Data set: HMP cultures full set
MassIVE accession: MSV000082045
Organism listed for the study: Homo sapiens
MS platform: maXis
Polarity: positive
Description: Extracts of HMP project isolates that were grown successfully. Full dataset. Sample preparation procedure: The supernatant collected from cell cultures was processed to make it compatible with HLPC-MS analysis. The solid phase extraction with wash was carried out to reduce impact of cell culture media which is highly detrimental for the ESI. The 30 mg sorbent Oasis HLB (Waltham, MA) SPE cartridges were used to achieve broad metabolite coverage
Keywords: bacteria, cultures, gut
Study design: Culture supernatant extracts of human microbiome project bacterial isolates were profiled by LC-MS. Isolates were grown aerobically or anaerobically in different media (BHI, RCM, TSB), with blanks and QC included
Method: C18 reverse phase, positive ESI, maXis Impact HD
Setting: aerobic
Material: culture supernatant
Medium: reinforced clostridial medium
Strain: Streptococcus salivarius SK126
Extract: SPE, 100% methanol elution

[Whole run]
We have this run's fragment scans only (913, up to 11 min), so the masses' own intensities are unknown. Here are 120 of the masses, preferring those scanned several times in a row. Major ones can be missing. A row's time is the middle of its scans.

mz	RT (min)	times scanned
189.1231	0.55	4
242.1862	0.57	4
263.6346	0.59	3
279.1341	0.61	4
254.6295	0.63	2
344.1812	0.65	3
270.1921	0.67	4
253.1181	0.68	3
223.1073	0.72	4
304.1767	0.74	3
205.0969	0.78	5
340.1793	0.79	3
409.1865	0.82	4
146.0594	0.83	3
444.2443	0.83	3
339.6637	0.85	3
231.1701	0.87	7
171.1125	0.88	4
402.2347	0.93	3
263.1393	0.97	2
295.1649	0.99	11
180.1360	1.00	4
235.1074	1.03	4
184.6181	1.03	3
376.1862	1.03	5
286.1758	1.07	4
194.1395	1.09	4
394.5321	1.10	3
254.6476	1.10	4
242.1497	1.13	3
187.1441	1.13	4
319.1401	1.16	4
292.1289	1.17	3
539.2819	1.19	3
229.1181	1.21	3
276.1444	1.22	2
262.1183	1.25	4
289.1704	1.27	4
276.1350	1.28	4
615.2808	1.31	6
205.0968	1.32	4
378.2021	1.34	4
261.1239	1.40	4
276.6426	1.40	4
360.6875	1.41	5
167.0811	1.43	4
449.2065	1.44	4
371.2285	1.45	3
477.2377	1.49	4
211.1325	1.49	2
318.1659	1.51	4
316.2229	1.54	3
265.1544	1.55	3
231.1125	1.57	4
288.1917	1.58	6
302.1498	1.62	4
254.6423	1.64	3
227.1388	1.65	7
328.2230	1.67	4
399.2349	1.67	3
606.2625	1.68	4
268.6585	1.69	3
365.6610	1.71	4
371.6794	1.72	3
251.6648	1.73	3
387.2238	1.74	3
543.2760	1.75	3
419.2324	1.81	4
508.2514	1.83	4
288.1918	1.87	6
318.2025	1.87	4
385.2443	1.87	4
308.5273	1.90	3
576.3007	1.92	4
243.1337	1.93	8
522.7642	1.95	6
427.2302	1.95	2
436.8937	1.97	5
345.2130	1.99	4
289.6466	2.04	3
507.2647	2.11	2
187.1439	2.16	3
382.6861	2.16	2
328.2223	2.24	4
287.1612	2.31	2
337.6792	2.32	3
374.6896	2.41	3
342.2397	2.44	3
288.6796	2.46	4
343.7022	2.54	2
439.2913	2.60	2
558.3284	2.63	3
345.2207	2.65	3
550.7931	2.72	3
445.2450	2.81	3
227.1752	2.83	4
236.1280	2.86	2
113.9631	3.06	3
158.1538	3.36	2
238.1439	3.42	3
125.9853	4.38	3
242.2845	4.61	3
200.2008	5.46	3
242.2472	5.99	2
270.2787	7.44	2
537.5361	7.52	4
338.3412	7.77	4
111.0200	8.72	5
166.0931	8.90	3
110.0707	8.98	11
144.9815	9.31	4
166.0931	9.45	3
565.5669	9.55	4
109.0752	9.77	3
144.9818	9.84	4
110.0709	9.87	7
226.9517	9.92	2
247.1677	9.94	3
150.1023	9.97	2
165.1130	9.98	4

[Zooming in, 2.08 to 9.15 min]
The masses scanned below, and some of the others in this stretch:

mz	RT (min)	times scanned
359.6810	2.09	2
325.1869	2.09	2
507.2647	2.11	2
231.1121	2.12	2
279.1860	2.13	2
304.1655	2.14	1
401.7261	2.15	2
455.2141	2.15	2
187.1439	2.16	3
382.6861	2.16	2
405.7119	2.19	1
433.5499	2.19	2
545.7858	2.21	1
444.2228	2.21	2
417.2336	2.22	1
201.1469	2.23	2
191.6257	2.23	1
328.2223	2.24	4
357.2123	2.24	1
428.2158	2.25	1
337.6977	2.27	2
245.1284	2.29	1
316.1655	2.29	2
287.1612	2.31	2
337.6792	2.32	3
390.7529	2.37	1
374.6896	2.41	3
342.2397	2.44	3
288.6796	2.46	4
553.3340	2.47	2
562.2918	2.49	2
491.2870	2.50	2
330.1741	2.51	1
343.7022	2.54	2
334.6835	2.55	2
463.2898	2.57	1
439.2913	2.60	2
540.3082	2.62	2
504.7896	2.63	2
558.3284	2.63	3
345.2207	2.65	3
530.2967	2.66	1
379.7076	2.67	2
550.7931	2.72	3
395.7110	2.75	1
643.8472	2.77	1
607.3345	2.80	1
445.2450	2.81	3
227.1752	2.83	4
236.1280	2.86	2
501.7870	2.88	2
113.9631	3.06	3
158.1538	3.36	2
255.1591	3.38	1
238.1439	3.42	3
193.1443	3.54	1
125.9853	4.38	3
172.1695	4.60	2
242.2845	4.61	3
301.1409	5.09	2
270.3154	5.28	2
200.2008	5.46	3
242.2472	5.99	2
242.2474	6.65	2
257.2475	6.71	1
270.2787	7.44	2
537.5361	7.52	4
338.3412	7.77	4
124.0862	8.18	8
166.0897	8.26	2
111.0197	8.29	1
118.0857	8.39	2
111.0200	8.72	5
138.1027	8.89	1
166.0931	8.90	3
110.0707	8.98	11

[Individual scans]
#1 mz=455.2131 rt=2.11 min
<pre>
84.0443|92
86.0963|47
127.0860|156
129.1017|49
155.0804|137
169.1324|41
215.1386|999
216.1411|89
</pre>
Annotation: Ion formula probably C20H31N4O8+.
Fragment ions:
- 215.1386 C10H19N2O3+
- 169.1324 C9H17N2O+
- 155.0804 C7H11N2O2+
- 127.0860 C6H11N2O+
- 86.0963 C5H12N+
- 84.0443 C4H6NO+
Structure candidates for C20H30N4O8 [M+H]+, most likely first:
- CC(C)C(NC(=O)C1CCCN1C(=O)C(CCC(=O)O)NC(=O)C1CCC(=O)N1)C(=O)O (in silico) (0.11)
- something else (0.89)

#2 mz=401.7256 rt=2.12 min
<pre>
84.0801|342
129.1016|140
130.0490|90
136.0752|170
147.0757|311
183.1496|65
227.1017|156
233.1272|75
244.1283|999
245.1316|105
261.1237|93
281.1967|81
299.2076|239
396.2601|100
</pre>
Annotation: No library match. No confident formula. Low-mass fragments fit 130.0490 C5H8NO3+, 84.0801 C5H10N+. Possible markers: 84.0801 (lysine or pipecolate immonium).

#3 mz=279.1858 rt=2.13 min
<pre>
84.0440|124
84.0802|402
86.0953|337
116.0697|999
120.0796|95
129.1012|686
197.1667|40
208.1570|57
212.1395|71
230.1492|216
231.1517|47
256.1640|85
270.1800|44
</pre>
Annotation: Ion formula probably C19H23N2+. A better scan would help confirm this. Much of the strong signal is not assigned to this ion.

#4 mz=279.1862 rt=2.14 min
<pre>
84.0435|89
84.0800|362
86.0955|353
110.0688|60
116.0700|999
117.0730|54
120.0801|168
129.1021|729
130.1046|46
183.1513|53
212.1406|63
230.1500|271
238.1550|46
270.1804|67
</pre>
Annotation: Ion formula probably C19H23N2+. A better scan would help confirm this. Much of the strong signal is not assigned to this ion.

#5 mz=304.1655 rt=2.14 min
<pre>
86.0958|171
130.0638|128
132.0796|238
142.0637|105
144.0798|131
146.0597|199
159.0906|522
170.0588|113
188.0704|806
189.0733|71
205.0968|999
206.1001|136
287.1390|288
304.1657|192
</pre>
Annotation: Tentatively tryptophylvaline, CC(C)C(NC(=O)C(N)Cc1c[nH]c2ccccc12)C(=O)O or a related isomer (C16H21N3O3, [M+H]+). Class: Carboxylic acids and derivatives.
Fragment ions:
- 304.1657 C16H22N3O3+ precursor
- 287.1390 C16H19N2O3+ (NH3 lost)
- 205.0968 C11H13N2O2+ (C5H9NO lost)
- 188.0704 C11H10NO2+
- 170.0588 C11H8NO+
- 159.0906 C10H11N2+
- 146.0597 C9H8NO+
- 144.0798 C10H10N+
- 142.0637 C10H8N+
- 132.0796 C9H10N+
- 130.0638 C9H8N+
- 86.0958 C5H12N+

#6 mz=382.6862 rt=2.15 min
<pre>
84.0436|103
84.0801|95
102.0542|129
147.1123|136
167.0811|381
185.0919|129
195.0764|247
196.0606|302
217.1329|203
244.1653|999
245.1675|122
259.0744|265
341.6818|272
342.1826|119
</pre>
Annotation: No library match. No confident formula. Low-mass fragments fit 102.0542 C4H8NO2+, 84.0801 C5H10N+, 84.0436 C4H6NO+.

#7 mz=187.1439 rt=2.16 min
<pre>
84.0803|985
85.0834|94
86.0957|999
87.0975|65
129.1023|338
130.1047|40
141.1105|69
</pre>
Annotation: C9H19N2O2+; most likely C9H18N2O2 as [M+H]+. No structure assigned. A better scan would help confirm this.
Fragment ions:
- 86.0957 C5H12N+
- 84.0803 C5H10N+

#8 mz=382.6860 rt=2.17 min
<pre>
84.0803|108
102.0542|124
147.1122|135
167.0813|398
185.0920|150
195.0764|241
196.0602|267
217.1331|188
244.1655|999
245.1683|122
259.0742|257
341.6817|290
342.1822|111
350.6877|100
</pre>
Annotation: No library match. No confident formula. Low-mass fragments fit 102.0542 C4H8NO2+, 84.0803 C5H10N+.

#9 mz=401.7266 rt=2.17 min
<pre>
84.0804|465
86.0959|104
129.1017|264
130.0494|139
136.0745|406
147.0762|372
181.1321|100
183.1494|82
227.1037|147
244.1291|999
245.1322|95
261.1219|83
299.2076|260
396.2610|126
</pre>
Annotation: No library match. No confident formula. Low-mass fragments fit 130.0494 C5H8NO3+, 86.0959 C5H12N+, 84.0804 C5H10N+. Possible markers: 84.0804 (lysine or pipecolate immonium).

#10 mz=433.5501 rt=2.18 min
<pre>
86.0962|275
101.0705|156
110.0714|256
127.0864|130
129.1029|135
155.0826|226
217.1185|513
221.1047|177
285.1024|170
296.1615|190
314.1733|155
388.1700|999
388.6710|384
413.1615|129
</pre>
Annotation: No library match. No confident formula. Low-mass fragments fit 101.0705 C4H9N2O+, 86.0962 C5H12N+. Possible markers: 86.0962 (leucine or isoleucine immonium).

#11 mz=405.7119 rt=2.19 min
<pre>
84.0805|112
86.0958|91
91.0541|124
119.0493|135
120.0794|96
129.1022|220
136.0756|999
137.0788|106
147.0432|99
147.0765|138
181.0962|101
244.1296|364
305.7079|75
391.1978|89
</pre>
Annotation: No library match. No confident formula. Low-mass fragments fit 91.0541 C7H7+, 86.0958 C5H12N+, 84.0805 C5H10N+.

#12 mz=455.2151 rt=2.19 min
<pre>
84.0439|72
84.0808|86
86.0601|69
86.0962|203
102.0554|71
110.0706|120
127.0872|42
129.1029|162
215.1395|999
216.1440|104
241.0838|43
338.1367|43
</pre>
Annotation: C20H31N4O8+; most likely C20H30N4O8 as [M+H]+. No structure assigned.
Fragment ions:
- 241.0838 C15H13O3+
- 215.1395 C10H19N2O3+
- 127.0872 C6H11N2O+
- 110.0706 C5H8N3+
- 102.0554 C4H8NO2+
- 86.0962 C5H12N+
- 86.0601 C4H8NO+
- 84.0808 C5H10N+
- 84.0439 C4H6NO+

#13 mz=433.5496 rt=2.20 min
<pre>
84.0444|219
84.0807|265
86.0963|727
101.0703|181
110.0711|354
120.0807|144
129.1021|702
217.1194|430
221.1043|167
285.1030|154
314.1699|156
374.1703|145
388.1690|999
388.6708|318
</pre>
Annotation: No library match. No confident formula. Low-mass fragments fit 101.0703 C4H9N2O+, 86.0963 C5H12N+, 84.0807 C5H10N+, 84.0444 C4H6NO+. Possible markers: 86.0963 (leucine or isoleucine immonium), 84.0807 (lysine or pipecolate immonium), 84.0444 (glutamate or glutamine fragment).

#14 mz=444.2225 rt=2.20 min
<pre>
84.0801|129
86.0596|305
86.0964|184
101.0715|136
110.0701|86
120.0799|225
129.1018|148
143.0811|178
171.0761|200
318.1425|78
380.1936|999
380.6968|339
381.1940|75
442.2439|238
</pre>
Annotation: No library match. No confident formula. Low-mass fragments fit 101.0715 C4H9N2O+, 86.0964 C5H12N+, 86.0596 C4H8NO+, 84.0801 C5H10N+. Possible markers: 86.0964 (leucine or isoleucine immonium).

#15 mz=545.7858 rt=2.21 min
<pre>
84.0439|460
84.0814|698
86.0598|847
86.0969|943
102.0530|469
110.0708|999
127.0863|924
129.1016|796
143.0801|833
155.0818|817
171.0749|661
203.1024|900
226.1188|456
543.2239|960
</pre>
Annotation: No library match. No confident formula. Low-mass fragments fit 86.0969 C5H12N+, 86.0598 C4H8NO+, 84.0814 C5H10N+, 84.0439 C4H6NO+. Possible markers: 86.0969 (leucine or isoleucine immonium), 84.0814 (lysine or pipecolate immonium), 84.0439 (glutamate or glutamine fragment).

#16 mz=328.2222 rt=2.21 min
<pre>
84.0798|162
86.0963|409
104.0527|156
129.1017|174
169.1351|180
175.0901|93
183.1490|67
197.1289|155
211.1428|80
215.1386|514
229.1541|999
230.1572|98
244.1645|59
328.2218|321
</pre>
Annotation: C16H30N3O4+; most likely C16H29N3O4 as [M+H]+. No structure assigned.
Fragment ions:
- 328.2218 C16H30N3O4+ precursor
- 244.1645 C11H22N3O3+ (C5H8O lost)
- 229.1541 C11H21N2O3+ (C5H9NO lost)
- 215.1386 C10H19N2O3+
- 211.1428 C11H19N2O2+
- 197.1289 C10H17N2O2+
- 183.1490 C10H19N2O+
- 86.0963 C5H12N+
- 84.0798 C5H10N+
Structure candidates for C16H29N3O4 [M+H]+, most likely first:
- CCC(C)C(NC(=O)C1CCCN1C(=O)C(N)C(C)C)C(=O)O (0.24)
- Diprotin B, CC(C)CC(NC(=O)C1CCCN1C(=O)C(N)C(C)C)C(=O)O (0.17)
- Ile-Pro-Val, CCC(C)C(N)C(=O)N1CCCC1C(=O)NC(C(=O)O)C(C)C (0.07)
- something else (0.52)

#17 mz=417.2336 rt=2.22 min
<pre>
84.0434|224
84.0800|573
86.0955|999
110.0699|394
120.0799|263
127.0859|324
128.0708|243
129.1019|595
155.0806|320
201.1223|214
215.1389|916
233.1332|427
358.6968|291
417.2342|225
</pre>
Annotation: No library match. No confident formula. Low-mass fragments fit 128.0708 C6H10NO2+, 86.0955 C5H12N+, 84.0800 C5H10N+. Possible markers: 86.0955 (leucine or isoleucine immonium), 84.0800 (lysine or pipecolate immonium).

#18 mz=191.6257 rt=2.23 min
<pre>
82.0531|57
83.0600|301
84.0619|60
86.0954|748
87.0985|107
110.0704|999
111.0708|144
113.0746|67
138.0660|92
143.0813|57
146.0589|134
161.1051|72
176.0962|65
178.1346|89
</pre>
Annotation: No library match. No confident formula.

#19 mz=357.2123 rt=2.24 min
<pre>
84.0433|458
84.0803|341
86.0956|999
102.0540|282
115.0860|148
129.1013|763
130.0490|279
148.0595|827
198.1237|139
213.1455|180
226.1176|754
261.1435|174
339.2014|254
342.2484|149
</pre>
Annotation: C16H29N4O5+; most likely C16H28N4O5 as [M+H]+. No structure assigned.
Fragment ions:
- 339.2014 C16H27N4O4+ (H2O lost)
- 261.1435 C11H21N2O5+ (C5H8N2 lost)
- 226.1176 C10H16N3O3+
- 198.1237 C9H16N3O2+
- 148.0595 C5H10NO4+
- 130.0490 C5H8NO3+
- 115.0860 C5H11N2O+
- 102.0540 C4H8NO2+
- 86.0956 C5H12N+
- 84.0803 C5H10N+
- 84.0433 C4H6NO+

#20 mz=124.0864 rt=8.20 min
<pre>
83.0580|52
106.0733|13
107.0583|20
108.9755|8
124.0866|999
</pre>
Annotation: Ion formula C6H10N3+; adduct and structure open.

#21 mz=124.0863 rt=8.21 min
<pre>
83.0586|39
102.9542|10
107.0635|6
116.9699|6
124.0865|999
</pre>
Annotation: Ion formula C6H10N3+; adduct and structure open. A better scan would help confirm this.

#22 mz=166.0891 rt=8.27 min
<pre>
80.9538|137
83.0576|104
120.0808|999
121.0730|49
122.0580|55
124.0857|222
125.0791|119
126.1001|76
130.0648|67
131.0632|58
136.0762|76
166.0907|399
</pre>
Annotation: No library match. No confident formula.

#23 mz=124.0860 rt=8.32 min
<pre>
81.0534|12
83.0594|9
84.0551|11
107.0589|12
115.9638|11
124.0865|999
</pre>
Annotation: Ion formula probably C6H10N3+.
Fragment ions:
- 124.0865 C6H10N3+ precursor
- 107.0589 C6H7N2+ (NH3 lost)
- 84.0551 C3H6N3+ (C3H4 lost)
- 83.0594 C4H7N2+ (C2H3N lost)

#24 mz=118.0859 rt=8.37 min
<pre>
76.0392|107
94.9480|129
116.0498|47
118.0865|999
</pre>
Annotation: Ion formula C5H12NO2+; adduct and structure open.

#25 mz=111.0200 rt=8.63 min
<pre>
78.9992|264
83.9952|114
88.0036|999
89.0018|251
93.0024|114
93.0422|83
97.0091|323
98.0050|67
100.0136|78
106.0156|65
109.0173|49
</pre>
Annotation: Ion formula probably C2H8O3P+. A better scan would help confirm this. Much of the strong signal is not assigned to this ion.

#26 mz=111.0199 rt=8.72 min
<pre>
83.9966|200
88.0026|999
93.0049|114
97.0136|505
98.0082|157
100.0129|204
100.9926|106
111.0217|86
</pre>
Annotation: Ion formula probably C2H8O3P+. A better scan would help confirm this. Much of the strong signal is not assigned to this ion.

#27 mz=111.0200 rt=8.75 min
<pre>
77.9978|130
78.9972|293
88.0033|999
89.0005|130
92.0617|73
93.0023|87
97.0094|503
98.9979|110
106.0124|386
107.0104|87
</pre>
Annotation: Ion formula probably C2H8O3P+. A better scan would help confirm this. Much of the strong signal is not assigned to this ion.

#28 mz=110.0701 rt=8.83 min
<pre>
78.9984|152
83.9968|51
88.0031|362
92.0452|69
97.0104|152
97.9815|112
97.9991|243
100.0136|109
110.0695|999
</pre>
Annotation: C5H8N3+; most likely C5H7N3 as [M+H]+. No structure assigned.

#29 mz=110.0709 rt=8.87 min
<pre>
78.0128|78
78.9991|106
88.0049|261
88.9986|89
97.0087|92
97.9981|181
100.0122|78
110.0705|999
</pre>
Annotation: Ion formula C5H8N3+; adduct and structure open. A better scan would help confirm this.

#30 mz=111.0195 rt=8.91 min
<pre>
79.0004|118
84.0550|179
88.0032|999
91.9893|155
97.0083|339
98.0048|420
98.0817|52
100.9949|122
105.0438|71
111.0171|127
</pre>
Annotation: Ion formula probably C2H8O3P+. A better scan would help confirm this. Much of the strong signal is not assigned to this ion.

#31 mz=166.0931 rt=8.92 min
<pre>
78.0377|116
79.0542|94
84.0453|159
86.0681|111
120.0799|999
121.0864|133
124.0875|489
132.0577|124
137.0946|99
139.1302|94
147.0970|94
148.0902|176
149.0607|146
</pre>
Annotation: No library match. No confident formula.

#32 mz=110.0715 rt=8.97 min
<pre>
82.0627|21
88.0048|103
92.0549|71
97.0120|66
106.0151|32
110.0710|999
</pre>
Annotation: Ion formula probably C5H8N3+.

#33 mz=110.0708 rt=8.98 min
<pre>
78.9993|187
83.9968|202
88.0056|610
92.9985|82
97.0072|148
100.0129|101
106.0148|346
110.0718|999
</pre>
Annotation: Ion formula C5H8N3+; adduct and structure open. A better scan would help confirm this.

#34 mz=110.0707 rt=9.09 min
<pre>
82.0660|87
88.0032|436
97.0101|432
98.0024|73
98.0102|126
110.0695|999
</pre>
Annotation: Ion formula probably C5H8N3+.

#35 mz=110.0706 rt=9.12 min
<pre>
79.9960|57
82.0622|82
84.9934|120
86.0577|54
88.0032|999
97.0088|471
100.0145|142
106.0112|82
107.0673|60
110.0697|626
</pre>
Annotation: Ion formula C5H8N3+; adduct and structure open. A better scan would help confirm this. Much of the strong signal is not assigned to this ion.

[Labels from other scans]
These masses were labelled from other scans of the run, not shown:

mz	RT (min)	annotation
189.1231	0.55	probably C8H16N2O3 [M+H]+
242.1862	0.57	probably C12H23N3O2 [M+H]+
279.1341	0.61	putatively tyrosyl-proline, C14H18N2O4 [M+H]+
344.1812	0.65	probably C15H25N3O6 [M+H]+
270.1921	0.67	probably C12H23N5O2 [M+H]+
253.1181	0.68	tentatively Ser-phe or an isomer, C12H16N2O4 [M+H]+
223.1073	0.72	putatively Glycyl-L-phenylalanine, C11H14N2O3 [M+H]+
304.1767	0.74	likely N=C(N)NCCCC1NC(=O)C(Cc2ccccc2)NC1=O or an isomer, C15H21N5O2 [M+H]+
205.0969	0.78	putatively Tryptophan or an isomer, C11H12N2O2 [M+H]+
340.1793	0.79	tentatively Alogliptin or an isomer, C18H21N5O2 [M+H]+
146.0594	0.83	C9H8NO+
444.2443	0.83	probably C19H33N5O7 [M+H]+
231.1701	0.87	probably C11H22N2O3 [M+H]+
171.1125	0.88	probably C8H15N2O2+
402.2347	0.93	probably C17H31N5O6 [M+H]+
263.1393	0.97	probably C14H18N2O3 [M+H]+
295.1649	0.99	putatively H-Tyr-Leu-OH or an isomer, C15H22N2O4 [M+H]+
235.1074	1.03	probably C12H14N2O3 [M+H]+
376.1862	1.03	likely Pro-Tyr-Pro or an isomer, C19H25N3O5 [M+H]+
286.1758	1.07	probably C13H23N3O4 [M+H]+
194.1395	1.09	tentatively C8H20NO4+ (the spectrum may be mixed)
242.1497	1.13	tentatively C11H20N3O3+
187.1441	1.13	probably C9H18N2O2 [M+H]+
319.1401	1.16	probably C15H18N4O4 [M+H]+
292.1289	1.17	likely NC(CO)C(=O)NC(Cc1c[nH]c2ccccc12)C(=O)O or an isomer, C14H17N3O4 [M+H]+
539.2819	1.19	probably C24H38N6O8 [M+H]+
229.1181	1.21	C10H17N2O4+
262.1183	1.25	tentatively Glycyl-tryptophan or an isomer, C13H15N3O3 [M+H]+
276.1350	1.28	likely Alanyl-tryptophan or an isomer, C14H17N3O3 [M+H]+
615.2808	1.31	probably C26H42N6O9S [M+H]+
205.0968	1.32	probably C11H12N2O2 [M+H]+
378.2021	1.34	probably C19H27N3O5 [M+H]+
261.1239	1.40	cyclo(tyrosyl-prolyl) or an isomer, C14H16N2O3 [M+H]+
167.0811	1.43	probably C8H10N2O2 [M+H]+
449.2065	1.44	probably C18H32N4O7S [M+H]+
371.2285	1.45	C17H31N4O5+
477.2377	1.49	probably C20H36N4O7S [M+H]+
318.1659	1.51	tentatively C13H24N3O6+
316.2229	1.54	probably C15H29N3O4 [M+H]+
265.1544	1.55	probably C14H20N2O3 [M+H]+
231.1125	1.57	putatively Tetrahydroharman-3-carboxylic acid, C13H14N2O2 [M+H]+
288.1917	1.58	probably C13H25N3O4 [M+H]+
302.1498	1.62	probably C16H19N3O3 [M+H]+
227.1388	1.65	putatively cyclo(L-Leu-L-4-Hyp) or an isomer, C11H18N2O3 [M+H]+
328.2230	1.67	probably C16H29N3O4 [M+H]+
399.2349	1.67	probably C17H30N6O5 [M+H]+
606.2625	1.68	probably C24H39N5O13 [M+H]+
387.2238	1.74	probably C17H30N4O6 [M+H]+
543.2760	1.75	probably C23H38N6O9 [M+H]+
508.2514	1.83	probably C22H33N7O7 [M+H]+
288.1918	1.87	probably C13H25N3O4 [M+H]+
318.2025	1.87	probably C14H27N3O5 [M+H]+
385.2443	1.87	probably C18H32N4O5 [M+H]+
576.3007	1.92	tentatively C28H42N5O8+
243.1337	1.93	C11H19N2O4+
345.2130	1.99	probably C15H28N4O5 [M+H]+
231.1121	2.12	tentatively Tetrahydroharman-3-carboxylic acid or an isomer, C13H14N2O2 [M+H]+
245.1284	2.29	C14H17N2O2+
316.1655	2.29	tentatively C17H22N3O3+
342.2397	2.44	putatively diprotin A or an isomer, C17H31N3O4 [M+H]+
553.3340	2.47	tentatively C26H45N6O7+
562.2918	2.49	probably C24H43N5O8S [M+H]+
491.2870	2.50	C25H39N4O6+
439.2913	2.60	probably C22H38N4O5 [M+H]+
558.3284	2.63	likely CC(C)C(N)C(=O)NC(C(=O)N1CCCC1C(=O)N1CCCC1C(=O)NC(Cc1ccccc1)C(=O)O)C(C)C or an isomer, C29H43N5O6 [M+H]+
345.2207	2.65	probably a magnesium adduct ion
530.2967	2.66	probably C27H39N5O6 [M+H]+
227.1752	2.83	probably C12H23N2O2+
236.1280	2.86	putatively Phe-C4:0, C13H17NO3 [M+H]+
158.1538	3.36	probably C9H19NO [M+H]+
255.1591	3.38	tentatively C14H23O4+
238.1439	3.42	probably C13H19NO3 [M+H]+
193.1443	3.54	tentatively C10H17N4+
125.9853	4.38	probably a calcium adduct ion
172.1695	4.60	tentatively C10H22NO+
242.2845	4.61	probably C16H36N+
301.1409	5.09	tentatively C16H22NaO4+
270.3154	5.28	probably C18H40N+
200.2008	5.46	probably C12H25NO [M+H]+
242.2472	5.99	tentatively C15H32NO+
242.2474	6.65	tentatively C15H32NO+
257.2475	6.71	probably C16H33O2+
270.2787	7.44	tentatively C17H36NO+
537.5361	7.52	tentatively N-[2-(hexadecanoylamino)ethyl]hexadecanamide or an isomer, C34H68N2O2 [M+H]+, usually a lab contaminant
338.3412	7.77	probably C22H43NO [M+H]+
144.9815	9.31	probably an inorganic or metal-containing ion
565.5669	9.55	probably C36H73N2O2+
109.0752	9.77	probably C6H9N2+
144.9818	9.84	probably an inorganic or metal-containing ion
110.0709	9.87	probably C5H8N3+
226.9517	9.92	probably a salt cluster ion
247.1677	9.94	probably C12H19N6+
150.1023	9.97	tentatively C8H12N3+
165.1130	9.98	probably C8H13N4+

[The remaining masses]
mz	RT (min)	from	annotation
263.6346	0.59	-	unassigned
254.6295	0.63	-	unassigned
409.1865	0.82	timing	probably [2M+H]+ of the molecule that gives 205.0969 (putatively Tryptophan or an isomer)
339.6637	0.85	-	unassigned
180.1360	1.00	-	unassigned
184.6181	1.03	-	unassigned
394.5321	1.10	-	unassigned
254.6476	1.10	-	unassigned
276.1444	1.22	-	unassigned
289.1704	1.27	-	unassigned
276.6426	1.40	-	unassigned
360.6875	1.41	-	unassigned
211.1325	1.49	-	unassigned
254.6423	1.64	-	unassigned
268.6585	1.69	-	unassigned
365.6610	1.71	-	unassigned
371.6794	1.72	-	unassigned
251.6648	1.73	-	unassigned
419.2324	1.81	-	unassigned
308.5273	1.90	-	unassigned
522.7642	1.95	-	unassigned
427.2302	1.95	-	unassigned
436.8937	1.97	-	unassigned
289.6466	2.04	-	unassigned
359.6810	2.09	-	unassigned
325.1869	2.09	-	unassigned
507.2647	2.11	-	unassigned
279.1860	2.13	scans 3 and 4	tentatively C19H23N2+ (the spectrum may be mixed)
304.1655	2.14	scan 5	tentatively tryptophylvaline or an isomer, C16H21N3O3 [M+H]+
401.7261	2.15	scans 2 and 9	unassigned
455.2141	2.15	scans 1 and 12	probably C20H30N4O8 [M+H]+
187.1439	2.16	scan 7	probably C9H18N2O2 [M+H]+
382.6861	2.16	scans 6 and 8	unassigned
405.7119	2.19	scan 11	unassigned
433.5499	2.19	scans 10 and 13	unassigned
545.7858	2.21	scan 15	unassigned
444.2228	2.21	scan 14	unassigned
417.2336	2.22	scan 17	unassigned
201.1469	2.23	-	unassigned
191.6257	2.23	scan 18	unassigned
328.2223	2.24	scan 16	probably C16H29N3O4 [M+H]+
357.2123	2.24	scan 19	probably C16H28N4O5 [M+H]+
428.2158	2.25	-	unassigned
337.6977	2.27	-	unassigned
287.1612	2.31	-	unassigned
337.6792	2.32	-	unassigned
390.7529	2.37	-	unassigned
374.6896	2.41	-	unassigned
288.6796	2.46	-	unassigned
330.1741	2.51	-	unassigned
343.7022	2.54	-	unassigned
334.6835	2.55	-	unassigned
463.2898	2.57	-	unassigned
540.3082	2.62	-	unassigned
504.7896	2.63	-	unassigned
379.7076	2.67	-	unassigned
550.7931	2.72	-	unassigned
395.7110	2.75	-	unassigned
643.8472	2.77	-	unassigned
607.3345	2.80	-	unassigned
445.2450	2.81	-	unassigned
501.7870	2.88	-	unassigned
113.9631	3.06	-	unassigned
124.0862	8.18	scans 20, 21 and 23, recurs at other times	probably C6H10N3+ (perhaps background, or a peak's tail)
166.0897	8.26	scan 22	unassigned
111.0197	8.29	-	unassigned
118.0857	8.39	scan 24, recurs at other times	probably C5H12NO2+ (perhaps background, or a peak's tail)
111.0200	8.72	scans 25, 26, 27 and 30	tentatively C2H8O3P+ (the spectrum may be mixed)
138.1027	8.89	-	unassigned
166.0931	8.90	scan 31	unassigned
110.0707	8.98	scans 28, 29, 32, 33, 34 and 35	probably C5H7N3 [M+H]+
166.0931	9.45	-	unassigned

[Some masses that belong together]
- At 0.78 min, 2 masses probably come from one molecule, putatively Tryptophan or an isomer (C11H12N2O2): 205.0969 [M+H]+ and 409.1865 [2M+H]+.